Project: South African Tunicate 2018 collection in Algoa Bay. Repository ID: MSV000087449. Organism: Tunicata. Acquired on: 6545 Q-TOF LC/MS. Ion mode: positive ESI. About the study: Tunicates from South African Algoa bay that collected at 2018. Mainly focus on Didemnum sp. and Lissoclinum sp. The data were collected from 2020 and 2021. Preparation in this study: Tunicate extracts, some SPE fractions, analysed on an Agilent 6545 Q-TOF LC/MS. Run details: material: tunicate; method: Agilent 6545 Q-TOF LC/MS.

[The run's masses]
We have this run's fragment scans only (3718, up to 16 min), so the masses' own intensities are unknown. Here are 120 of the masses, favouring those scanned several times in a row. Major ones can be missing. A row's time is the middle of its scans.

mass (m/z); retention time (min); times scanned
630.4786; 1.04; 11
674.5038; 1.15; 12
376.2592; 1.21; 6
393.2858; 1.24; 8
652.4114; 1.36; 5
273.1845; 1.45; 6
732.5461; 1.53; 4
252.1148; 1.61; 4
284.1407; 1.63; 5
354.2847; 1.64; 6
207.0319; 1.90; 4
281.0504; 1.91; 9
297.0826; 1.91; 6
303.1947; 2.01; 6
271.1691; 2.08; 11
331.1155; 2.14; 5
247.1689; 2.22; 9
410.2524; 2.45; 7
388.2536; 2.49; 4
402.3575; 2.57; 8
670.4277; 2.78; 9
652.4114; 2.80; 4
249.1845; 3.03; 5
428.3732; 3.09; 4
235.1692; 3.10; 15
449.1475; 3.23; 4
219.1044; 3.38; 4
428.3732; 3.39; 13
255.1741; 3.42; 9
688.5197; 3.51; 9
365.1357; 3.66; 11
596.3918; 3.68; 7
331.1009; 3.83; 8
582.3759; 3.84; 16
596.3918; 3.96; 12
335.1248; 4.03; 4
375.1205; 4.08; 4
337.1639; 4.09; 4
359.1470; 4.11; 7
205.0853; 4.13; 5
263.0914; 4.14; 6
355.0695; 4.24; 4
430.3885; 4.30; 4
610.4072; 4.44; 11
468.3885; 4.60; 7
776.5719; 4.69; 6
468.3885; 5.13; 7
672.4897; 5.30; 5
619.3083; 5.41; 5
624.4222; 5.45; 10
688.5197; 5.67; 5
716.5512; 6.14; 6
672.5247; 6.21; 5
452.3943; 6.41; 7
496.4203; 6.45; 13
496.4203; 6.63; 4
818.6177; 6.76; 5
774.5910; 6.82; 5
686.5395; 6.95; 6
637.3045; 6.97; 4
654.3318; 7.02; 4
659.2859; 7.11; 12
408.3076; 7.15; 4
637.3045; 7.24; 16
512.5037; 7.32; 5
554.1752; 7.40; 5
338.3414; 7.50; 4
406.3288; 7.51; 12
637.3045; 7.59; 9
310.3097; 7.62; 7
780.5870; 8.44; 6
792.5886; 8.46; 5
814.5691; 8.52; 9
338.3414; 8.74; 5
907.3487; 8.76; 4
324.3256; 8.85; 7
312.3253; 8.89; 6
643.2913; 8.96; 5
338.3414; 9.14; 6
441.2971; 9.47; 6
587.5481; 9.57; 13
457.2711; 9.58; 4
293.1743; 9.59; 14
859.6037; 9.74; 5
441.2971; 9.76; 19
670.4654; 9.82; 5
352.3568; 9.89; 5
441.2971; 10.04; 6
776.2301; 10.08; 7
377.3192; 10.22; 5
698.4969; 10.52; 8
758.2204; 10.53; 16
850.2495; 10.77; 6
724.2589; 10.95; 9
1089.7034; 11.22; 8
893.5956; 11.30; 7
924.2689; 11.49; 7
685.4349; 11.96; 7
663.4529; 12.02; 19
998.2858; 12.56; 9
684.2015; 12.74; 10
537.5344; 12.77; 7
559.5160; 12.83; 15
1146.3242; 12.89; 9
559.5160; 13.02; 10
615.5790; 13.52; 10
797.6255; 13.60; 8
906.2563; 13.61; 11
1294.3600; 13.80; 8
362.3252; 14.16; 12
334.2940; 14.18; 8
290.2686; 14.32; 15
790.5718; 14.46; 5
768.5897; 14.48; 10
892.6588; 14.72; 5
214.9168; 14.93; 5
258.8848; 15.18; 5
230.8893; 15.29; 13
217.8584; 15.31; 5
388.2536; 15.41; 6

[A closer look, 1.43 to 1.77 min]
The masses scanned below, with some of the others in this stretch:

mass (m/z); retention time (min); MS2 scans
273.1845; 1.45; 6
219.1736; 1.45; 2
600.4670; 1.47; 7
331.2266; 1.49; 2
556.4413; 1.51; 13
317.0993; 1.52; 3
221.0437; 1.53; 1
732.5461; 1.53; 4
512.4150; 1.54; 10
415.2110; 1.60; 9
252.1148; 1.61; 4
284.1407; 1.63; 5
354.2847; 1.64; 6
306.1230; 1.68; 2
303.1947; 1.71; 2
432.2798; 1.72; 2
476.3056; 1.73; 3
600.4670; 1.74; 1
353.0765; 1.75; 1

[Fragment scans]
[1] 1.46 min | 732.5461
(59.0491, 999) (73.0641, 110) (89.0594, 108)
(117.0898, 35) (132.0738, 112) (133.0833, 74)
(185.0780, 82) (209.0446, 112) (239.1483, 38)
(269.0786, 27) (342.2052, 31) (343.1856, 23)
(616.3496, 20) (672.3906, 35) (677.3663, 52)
Tentative composition C36H78NO13+. (p = 0.70).
Possible structures for C36H74O13 [M+NH4]+ (probability): CCCCCCOCCOCCOCCOCCOCCOCCOCCOCCOCCOCCOCCOCCOCCCCCC 11%; CCCCCCCOCCOCCOCCOCCOCCOCCOCCOCCOCCOCCOCCOCCOCCCCC 6%; CCCCCCCCOCCOCCOCCOCCOCCOCCOCCOCCOCCOCCOCCOCCOCCCC 6%; CCCCCCCOCCOCCOCCOCCOCCOCCOCCOCCOCCOCCOCCOCCOCC(C)CC 5%; COCCOCCCOCCCOCCCOCCCOCCCOCCCOCCCOCCCOCCCOCCCOCCCO 5%; other 67%
Peak assignments: 59.0491: C3H7O+; 73.0641: C4H9O+; 89.0594: C4H9O2+; 209.0446: C10H9O5+

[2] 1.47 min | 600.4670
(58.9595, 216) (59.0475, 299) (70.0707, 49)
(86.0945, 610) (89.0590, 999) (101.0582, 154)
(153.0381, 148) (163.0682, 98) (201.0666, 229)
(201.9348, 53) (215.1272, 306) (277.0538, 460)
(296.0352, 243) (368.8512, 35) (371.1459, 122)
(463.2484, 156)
[M+NH4]+ of C30H62O10; a weak lead is Polidocanol, CCCCCCCCCCCCOCCOCCOCCOCCOCCOCCOCCOCCOCCO or something close to it.

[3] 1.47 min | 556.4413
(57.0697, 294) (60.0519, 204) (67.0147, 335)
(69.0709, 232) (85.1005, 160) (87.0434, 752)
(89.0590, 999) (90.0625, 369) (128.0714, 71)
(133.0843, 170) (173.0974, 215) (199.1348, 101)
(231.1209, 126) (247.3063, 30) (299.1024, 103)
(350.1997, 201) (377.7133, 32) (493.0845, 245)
Likely formula C28H58O9 ([M+NH4]+, ion C28H62NO9+). (p = 0.93). Likely class: Organooxygen compounds. This scan alone may not settle the call.
Possible structures for C28H58O9 [M+NH4]+ (probability): Octaethylene glycol monododecyl ether, CCCCCCCCCCCCOCCOCCOCCOCCOCCOCCOCCOCCO 40%; CCCCCCOCCOCCOCCOCCOCCOCCOCCOCCOCCCCCC 9%; other 51%
Peak assignments: 57.0697: C4H9+; 85.1005: C6H13+; 87.0434: C4H7O2+; 89.0590: C4H9O2+; 199.1348: C14H17N+•

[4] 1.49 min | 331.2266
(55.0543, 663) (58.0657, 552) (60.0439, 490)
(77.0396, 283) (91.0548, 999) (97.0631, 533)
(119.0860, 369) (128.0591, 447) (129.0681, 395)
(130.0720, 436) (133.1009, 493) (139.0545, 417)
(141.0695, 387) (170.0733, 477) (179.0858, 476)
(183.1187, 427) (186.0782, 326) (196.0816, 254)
Composition C21H31O3+; not identified further. (p = 0.96).
Peak assignments: 55.0543: C4H7+; 91.0548: C7H7+; 119.0860: C9H11+; 133.1009: C10H13+; 139.0545: C11H7+; 141.0695: C11H9+; 170.0733: C12H10O+•; 179.0858: C14H11+

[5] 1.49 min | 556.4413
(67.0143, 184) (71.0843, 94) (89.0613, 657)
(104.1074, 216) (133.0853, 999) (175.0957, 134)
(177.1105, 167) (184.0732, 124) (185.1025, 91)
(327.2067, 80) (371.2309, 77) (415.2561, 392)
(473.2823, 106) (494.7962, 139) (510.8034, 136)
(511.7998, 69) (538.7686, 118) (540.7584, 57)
Tentative composition C28H62NO9+. Some main peaks are unassigned, so the spectrum may be mixed.

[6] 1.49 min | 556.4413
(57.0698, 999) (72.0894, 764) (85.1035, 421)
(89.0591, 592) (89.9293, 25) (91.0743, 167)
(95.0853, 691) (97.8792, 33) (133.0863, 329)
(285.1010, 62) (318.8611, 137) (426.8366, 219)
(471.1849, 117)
[M+NH4]+ of C28H58O9; probably Octaethylene glycol monododecyl ether, CCCCCCCCCCCCOCCOCCOCCOCCOCCOCCOCCOCCO or a near isomer. (p = 0.74). Likely class: Organooxygen compounds.
Peak assignments: 57.0698: C4H9+; 89.0591: C4H9O2+; 91.0743: C4H11O2+; 95.0853: C7H11+; 133.0863: C6H13O3+

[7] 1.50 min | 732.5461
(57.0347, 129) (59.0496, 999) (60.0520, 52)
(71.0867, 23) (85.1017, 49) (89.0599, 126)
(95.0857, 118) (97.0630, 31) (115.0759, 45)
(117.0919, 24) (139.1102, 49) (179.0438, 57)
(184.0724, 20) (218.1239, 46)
Likely PPG (12), CC(O)COC(C)COC(C)COC(C)COC(C)COC(C)COC(C)COC(C)COC(C)COC(C)COC(C)COC(C)CO (C36H74O13, [M+NH4]+). (p = 0.88).
Possible structures for C36H74O13 [M+NH4]+ (probability): PPG (12), CC(O)COC(C)COC(C)COC(C)COC(C)COC(C)COC(C)COC(C)COC(C)COC(C)COC(C)COC(C)CO 88%; other 12%
Peak assignments: 59.0496: C3H7O+; 85.1017: C6H13+; 89.0599: C4H9O2+ from *COC(C)CO; 95.0857: C7H11+; 115.0759: C6H11O2+

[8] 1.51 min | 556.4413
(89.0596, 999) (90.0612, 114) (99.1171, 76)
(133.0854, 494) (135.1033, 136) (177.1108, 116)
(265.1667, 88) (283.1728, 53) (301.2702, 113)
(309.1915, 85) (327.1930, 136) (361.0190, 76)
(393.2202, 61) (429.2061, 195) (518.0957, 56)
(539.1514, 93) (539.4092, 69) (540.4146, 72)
Likely formula C28H58O9 ([M+NH4]+, ion C28H62NO9+). (p = 0.90). Likely class: Organooxygen compounds.
Possible structures for C28H58O9 [M+NH4]+ (probability): Octaethylene glycol monododecyl ether, CCCCCCCCCCCCOCCOCCOCCOCCOCCOCCOCCOCCO 50%; other 50%
Peak assignments: 89.0596: C4H9O2+; 99.1171: C7H15+; 133.0854: C6H13O3+

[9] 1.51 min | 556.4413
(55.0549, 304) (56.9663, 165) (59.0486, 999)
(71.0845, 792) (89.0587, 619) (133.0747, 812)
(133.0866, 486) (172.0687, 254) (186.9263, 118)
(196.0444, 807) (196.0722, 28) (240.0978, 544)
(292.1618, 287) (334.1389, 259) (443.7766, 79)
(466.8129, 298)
Composition C28H62NO9+; not identified further.

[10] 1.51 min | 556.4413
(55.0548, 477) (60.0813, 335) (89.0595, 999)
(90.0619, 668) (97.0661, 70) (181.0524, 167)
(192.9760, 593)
Tentative composition C28H62NO9+. (p = 0.71).
Peak assignments: 55.0548: C4H7+; 89.0595: C4H9O2+

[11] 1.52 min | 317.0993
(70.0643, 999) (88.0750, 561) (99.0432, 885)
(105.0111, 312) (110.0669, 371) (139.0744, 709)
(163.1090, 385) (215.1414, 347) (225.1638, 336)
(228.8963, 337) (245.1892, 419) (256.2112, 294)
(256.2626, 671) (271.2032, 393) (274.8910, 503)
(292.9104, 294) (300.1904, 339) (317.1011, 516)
Fragments with one fitting formula: 88.0750 C4H10NO+, 70.0643 C4H8N+. Formula: undetermined. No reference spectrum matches.

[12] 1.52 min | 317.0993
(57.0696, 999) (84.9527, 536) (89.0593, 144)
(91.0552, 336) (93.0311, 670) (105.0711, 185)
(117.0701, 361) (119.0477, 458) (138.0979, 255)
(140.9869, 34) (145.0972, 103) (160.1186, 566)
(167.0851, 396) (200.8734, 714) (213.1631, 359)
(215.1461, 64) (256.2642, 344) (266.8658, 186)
Tentative composition C15H18NaO6+.

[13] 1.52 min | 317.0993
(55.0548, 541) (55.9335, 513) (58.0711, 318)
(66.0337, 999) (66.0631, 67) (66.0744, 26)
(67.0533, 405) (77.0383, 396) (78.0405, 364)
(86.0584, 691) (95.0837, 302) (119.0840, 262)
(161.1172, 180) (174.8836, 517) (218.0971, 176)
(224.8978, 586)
Fragments with one fitting formula: 161.1172 C8H17O3+, 77.0383 C6H5+, 67.0533 C5H7+, 66.0337 C4H4N+, 55.0548 C4H7+. Formula: undetermined. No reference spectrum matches.

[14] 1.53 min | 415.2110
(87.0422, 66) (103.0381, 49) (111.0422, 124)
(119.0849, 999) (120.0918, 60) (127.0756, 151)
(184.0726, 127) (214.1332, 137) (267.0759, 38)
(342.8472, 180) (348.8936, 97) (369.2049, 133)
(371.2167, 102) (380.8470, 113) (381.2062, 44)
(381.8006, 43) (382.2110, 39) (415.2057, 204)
Tentative composition C24H31O6+. (p = 0.61).
Possible structures for C24H32O7 [M+H-H2O]+ (probability): Schizandrin, COc1cc2c(c(OC)c1OC)-c1c(cc(OC)c(OC)c1OC)CC(C)(O)C(C)C2 14%; other 86%
Peak assignments: 103.0381: C4H7O3+; 119.0849: C9H11+; 127.0756: C7H11O2+; 369.2049: C23H29O4+ (loss of CH2O2)

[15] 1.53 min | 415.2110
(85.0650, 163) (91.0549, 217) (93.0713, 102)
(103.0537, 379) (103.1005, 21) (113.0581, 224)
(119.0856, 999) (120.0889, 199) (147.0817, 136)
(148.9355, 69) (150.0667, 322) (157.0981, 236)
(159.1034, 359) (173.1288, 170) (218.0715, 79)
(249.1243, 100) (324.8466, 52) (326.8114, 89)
Tentative composition C24H31O6+. (p = 0.89).
Possible structures (probability): Schizandrin, COc1cc2c(c(OC)c1OC)-c1c(cc(OC)c(OC)c1OC)CC(C)(O)C(C)C2 as [M+H-H2O]+ 11%; Dimethyldibenzylidene sorbitol, Cc1ccc(C2OC3COC(c4ccc(C)c(C)c4)OC3C(C(O)CO)O2)cc1C as [M+H]+ 5%; other 84%
Peak assignments: 85.0650: C5H9O+; 91.0549: C7H7+; 103.0537: C8H7+; 119.0856: C9H11+; 150.0667: C9H10O2+•

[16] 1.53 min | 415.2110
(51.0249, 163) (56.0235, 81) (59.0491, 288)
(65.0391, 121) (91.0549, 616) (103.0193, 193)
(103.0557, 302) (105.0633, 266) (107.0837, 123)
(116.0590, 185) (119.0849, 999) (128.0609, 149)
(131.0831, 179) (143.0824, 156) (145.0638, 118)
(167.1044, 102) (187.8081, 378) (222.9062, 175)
Tentative composition C24H31O6+.

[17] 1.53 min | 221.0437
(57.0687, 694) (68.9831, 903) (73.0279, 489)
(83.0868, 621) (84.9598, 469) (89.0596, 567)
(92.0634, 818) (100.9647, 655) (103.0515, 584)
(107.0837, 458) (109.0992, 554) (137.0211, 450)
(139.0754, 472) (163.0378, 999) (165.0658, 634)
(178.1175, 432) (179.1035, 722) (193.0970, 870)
Fragments with one fitting formula: 73.0279 C3H5O2+. Formula: undetermined. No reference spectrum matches.

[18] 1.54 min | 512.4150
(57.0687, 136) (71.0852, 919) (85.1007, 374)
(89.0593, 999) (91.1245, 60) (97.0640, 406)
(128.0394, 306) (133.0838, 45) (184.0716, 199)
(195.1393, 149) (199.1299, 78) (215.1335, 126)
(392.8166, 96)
Likely formula C26H54O8 ([M+NH4]+, ion C26H58NO8+). (p = 0.88). Likely class: Organooxygen compounds.
Possible structures for C26H54O8 [M+NH4]+ (probability): Dodecylheptaglycol, CCCCCCCCCCCCOCCOCCOCCOCCOCCOCCOCCO 53%; other 47%
Peak assignments: 71.0852: C5H11+; 85.1007: C6H13+; 89.0593: C4H9O2+; 97.0640: C6H9O+

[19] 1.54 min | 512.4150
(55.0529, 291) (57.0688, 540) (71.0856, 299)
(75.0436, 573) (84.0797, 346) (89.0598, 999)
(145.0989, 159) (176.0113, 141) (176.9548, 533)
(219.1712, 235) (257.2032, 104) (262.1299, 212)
Likely formula C26H54O8 ([M+NH4]+, ion C26H58NO8+).

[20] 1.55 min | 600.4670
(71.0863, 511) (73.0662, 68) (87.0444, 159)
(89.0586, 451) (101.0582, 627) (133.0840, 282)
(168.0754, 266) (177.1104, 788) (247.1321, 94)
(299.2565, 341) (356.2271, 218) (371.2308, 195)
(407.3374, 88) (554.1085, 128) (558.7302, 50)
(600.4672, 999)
Composition C30H66NO10+; not identified further.

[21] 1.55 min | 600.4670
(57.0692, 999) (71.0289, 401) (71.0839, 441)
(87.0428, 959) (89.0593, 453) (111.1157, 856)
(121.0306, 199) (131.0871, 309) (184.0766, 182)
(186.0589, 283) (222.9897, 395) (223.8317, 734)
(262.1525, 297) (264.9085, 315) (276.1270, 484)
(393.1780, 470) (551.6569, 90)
Composition C30H66NO10+; not identified further. This scan alone may not settle the call. Some main peaks are unassigned, so the spectrum may be mixed.

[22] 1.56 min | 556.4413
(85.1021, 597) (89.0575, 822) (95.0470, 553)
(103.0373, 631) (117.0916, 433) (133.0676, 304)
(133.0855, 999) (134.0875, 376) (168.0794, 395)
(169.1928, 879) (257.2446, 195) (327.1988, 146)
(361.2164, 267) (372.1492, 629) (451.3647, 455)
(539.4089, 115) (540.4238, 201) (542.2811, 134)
Composition C28H62NO9+; not identified further. Some main peaks are unassigned, so the spectrum may be mixed.

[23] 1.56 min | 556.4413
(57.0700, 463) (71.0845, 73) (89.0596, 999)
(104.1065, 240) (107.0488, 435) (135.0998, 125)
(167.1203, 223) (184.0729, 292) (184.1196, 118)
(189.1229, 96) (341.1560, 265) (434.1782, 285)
Composition C28H62NO9+; not identified further. (p = 0.95). Likely class: Organooxygen compounds.
Peak assignments: 57.0700: C4H9+; 71.0845: C5H11+; 89.0596: C4H9O2+; 107.0488: C7H7O+

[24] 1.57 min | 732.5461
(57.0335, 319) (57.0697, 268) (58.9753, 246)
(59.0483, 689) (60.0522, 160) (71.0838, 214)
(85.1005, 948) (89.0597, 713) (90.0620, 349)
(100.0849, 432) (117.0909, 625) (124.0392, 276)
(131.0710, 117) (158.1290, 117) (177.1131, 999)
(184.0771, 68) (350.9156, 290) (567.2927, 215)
Tentative composition C36H78NO13+. (p = 0.86).
Peak assignments: 57.0335: C3H5O+; 57.0697: C4H9+; 59.0483: C3H7O+; 85.1005: C6H13+; 89.0597: C4H9O2+; 117.0909: C6H13O2+; 131.0710: C6H11O3+

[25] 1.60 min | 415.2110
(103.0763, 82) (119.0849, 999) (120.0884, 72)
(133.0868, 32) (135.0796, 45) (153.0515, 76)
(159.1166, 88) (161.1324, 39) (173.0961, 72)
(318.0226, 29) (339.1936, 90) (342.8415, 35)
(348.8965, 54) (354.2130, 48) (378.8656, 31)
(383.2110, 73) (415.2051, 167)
Composition C24H31O6+; not identified further. (p = 0.93).
Possible structures for C24H30O6 [M+H]+ (probability): Austinoneol, C=C1C2(C)CC3=C(C)C4(C=CC(=O)OC4(C)C)CCC3(C)C1(C(=O)OC)C(=O)C2O 14%; other 86%
Peak assignments: 103.0763: C5H11O2+; 119.0849: C9H11+; 135.0796: C9H11O+; 159.1166: C12H15+; 173.0961: C12H13O+; 339.1936: C22H27O3+ (loss of C2H4O3)

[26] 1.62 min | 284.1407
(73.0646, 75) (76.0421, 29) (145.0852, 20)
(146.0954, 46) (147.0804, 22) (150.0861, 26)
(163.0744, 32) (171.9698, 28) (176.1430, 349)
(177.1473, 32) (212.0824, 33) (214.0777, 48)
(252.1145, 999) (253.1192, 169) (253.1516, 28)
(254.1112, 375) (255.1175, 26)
Putatively Metolachlor (C15H22ClNO2, [M+H]+): CCc1cccc(C)c1N(C(=O)CCl)C(C)COC. Class: Benzenoids / Benzene and substituted derivatives.
Peak assignments: 176.1430: C12H18N+; 212.0824: C11H15ClNO+ from *N(C(=O)CCl)c1c(C)cccc1CC; 252.1145: C14H19ClNO+ (loss of CH4O)

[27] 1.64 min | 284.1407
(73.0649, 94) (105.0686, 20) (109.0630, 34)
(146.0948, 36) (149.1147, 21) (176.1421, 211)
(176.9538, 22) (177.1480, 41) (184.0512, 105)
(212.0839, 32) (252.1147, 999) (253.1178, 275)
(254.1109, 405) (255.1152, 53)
[M+H]+ of Metolachlor (C15H22ClNO2); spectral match. c1ccc(CC)c(N(C(=O)CCl)C(C)COC)c1C. Class: Benzenoids / Benzene and substituted derivatives.
Peak assignments: 212.0839: C11H15ClNO+ from *N(C(=O)CCl)c1c(C)cccc1CC; 252.1147: C14H19ClNO+ (loss of CH4O)

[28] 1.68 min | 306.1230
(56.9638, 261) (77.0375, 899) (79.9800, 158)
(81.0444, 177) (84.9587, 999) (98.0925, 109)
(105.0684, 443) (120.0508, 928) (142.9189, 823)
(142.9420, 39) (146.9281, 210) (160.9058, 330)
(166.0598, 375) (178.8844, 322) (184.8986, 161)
Elutes with scan 26, and together they fit one molecule, C15H22ClNO2, as [M+H]+ there and [M+Na]+ here. So this ion is probably C15H22ClNNaO2+.

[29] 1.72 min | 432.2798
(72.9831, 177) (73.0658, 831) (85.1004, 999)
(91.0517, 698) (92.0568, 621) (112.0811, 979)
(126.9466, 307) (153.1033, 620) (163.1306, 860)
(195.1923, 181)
Tentative composition C18H42NO10+. This scan alone may not settle the call. Some main peaks are unassigned, so the spectrum may be mixed.

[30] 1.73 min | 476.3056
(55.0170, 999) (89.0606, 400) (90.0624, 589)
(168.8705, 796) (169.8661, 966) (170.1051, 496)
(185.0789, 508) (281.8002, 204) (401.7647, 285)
Tentative composition C20H46NO11+. This scan alone may not settle the call. Some main peaks are unassigned, so the spectrum may be mixed.

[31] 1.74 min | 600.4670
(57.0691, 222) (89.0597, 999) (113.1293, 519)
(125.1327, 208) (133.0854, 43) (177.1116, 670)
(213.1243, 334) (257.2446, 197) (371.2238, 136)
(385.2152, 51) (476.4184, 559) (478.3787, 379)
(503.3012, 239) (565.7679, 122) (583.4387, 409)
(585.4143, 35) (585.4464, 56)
[M+NH4]+ of C30H62O10; probably Polidocanol, CCCCCCCCCCCCOCCOCCOCCOCCOCCOCCOCCOCCOCCO or a near isomer. (p = 0.87). Likely class: Organooxygen compounds.
Peak assignments: 57.0691: C4H9+; 89.0597: C4H9O2+; 125.1327: C9H17+; 133.0854: C6H13O3+; 177.1116: C8H17O4+; 583.4387: C30H63O10+ (loss of NH3)

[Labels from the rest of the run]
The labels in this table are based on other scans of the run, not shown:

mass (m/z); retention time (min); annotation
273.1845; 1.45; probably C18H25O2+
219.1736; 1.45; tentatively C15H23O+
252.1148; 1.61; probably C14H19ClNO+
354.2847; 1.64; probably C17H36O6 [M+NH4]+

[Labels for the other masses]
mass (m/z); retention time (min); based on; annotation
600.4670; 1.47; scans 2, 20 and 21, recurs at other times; tentatively Polidocanol or an isomer, C30H62O10 [M+NH4]+, usually a lab contaminant (perhaps background, or a peak's tail)
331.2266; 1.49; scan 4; C21H31O3+
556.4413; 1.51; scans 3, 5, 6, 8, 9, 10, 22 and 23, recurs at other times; likely Octaethylene glycol monododecyl ether or an isomer, C28H58O9 [M+NH4]+, usually a lab contaminant (perhaps background, or a peak's tail)
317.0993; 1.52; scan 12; tentatively C15H18NaO6+
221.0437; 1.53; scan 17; unknown
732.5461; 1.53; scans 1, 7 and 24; likely PPG (12), C36H74O13 [M+NH4]+, usually a lab contaminant
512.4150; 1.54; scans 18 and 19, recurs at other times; probably C26H54O8 [M+NH4]+ (perhaps background, or a peak's tail)
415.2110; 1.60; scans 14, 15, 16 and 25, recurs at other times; tentatively C24H31O6+ (perhaps background, or a peak's tail)
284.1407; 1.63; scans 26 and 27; putatively Metolachlor, C15H22ClNO2 [M+H]+
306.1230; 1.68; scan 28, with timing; probably [M+Na]+ of the molecule that gives 284.1407 (putatively Metolachlor)
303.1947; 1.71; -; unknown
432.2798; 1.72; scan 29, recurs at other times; tentatively C18H42NO10+ (the spectrum may be mixed) (perhaps background, or a peak's tail)
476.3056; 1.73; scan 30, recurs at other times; tentatively C20H46NO11+ (the spectrum may be mixed) (perhaps background, or a peak's tail)
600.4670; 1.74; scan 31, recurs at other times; likely Polidocanol or an isomer, C30H62O10 [M+NH4]+, usually a lab contaminant (perhaps background, or a peak's tail)
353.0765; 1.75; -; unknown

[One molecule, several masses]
- At 1.63 min, 2 masses probably come from one molecule, putatively Metolachlor (C15H22ClNO2): 284.1407 [M+H]+ and 306.1230 [M+Na]+.